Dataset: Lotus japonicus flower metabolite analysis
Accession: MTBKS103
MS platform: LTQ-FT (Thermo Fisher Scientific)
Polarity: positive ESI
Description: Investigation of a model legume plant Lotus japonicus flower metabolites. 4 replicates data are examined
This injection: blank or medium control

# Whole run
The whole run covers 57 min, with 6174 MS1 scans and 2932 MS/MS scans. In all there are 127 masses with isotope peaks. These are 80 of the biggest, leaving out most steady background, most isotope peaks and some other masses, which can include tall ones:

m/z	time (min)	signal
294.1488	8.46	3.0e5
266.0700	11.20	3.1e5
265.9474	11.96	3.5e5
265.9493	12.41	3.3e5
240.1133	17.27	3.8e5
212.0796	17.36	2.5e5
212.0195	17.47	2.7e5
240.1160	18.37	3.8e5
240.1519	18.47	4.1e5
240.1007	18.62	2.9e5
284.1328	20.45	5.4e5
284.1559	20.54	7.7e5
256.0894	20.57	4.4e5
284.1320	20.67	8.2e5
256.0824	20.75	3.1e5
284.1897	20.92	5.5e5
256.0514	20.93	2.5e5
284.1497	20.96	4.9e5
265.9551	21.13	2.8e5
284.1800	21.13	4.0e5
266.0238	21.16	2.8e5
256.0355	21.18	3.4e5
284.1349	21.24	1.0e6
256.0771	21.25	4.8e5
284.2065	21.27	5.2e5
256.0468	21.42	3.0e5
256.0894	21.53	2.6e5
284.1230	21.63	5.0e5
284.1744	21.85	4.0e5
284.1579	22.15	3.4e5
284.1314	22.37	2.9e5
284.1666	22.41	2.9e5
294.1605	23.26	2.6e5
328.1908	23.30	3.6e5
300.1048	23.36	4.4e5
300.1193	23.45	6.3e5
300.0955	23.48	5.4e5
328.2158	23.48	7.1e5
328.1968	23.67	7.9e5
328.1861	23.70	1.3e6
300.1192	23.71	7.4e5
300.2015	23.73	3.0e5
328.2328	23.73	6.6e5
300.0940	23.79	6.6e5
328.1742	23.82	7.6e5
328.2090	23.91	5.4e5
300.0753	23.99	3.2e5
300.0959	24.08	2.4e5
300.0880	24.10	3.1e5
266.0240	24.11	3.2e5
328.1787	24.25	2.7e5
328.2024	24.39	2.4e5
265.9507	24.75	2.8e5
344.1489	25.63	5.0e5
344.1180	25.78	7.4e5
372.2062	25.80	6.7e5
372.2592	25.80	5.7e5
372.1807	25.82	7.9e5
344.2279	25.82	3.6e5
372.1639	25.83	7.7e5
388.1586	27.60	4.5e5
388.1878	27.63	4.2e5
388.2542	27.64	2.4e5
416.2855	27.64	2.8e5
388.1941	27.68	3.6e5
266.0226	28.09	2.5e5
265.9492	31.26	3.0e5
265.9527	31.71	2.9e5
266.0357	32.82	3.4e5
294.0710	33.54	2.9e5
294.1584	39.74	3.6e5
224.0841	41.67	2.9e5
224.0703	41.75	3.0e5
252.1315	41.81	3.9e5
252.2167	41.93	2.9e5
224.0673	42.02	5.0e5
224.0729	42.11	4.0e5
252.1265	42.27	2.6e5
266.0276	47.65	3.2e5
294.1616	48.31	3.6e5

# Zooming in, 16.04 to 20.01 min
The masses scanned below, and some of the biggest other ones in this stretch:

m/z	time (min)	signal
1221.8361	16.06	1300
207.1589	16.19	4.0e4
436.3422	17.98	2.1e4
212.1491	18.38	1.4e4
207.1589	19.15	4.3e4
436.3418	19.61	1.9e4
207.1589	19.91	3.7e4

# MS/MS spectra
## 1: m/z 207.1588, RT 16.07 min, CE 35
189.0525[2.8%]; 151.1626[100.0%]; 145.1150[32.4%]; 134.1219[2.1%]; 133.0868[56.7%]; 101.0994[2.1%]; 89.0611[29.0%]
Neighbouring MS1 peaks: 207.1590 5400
Likely formula C10H22O4 ([M+H]+, ion C10H23O4+). Much of the strong signal is not assigned to this ion.

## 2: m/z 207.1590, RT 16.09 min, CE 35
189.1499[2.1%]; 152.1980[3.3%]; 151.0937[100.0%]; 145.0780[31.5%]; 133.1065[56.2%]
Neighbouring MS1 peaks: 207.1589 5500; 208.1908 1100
Ion formula probably C10H23O4+. This scan alone may not settle the call. Much of the strong signal is not assigned to this ion.

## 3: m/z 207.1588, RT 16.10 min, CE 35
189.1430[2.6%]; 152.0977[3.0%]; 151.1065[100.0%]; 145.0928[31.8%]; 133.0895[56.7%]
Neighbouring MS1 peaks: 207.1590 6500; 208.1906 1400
Ion formula probably C10H23O4+. This scan alone may not settle the call. Much of the strong signal is not assigned to this ion.

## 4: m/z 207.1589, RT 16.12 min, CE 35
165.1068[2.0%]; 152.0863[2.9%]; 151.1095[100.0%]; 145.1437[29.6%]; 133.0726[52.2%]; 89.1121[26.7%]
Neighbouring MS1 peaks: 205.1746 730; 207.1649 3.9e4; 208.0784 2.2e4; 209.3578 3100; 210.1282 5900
Ion formula probably C10H23O4+. This scan alone may not settle the call. Much of the strong signal is not assigned to this ion.

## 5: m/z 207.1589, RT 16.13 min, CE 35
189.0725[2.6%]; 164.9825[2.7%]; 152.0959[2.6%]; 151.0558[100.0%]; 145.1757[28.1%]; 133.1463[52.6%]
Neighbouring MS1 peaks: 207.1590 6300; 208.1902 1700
Ion formula probably C10H23O4+. This scan alone may not settle the call. Much of the strong signal is not assigned to this ion.

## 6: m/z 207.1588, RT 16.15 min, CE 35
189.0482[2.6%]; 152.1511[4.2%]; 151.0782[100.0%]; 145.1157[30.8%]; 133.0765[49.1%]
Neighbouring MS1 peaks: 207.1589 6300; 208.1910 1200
Ion formula probably C10H23O4+. This scan alone may not settle the call. Much of the strong signal is not assigned to this ion.

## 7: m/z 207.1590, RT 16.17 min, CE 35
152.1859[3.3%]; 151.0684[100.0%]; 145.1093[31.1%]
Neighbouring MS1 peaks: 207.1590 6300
Ion formula probably C10H23O4+. This scan alone may not settle the call. Much of the strong signal is not assigned to this ion.

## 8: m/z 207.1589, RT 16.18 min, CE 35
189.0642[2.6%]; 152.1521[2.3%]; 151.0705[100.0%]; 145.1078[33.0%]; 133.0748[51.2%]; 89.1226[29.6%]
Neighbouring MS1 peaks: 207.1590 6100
Ion formula probably C10H23O4+. This scan alone may not settle the call. Much of the strong signal is not assigned to this ion.

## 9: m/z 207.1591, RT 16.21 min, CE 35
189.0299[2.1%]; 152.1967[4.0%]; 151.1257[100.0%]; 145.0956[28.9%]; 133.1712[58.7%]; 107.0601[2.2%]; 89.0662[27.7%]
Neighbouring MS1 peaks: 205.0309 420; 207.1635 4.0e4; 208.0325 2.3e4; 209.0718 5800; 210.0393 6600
Ion formula probably C10H23O4+. This scan alone may not settle the call. Much of the strong signal is not assigned to this ion.

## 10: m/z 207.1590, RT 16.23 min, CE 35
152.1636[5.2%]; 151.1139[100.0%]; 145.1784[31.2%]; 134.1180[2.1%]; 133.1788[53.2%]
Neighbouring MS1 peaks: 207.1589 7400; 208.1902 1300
Ion formula probably C10H23O4+. This scan alone may not settle the call. Much of the strong signal is not assigned to this ion.

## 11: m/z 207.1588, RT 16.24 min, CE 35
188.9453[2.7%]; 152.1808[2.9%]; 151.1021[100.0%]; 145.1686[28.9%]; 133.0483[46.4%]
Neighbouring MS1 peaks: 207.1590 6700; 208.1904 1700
Ion formula probably C10H23O4+. This scan alone may not settle the call. Much of the strong signal is not assigned to this ion.

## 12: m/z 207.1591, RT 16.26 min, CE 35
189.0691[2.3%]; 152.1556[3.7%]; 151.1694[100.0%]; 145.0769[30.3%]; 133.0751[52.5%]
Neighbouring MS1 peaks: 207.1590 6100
Ion formula probably C10H23O4+. This scan alone may not settle the call.

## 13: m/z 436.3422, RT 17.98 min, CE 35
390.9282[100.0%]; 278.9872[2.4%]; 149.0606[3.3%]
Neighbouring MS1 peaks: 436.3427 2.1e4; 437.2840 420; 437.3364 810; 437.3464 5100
Ion formula probably C26H46NO4+. Much of the strong signal is not assigned to this ion.

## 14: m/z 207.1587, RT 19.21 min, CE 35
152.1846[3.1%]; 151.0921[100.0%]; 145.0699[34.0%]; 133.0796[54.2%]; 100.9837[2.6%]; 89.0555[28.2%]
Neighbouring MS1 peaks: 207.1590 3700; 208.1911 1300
Ion formula probably C10H23O4+. The call may need more than this one scan. Much of the strong signal is not assigned to this ion.

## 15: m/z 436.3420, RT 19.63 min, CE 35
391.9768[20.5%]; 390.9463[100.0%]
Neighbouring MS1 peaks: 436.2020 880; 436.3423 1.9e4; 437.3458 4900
Ion formula probably C26H46NO4+. Much of the strong signal is not assigned to this ion.

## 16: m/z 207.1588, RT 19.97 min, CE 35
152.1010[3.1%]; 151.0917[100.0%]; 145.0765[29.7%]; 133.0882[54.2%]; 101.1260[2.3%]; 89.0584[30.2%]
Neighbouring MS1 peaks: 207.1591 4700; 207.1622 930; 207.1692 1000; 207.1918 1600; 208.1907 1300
Ion formula probably C10H23O4+. The call may need more than this one scan. Much of the strong signal is not assigned to this ion.

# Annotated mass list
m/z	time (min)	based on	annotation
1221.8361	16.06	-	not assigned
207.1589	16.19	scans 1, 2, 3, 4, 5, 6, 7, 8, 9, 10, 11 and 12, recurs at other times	probably C10H22O4 [M+H]+ (the spectrum may be mixed) (perhaps background, or a peak's tail)
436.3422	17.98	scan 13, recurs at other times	tentatively C26H46NO4+ (the spectrum may be mixed) (perhaps background, or a peak's tail)
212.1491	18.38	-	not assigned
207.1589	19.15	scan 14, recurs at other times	tentatively C10H23O4+ (the spectrum may be mixed) (perhaps background, or a peak's tail)
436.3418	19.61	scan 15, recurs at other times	tentatively C26H46NO4+ (the spectrum may be mixed) (perhaps background, or a peak's tail)
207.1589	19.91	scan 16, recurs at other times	tentatively C10H23O4+ (the spectrum may be mixed) (perhaps background, or a peak's tail)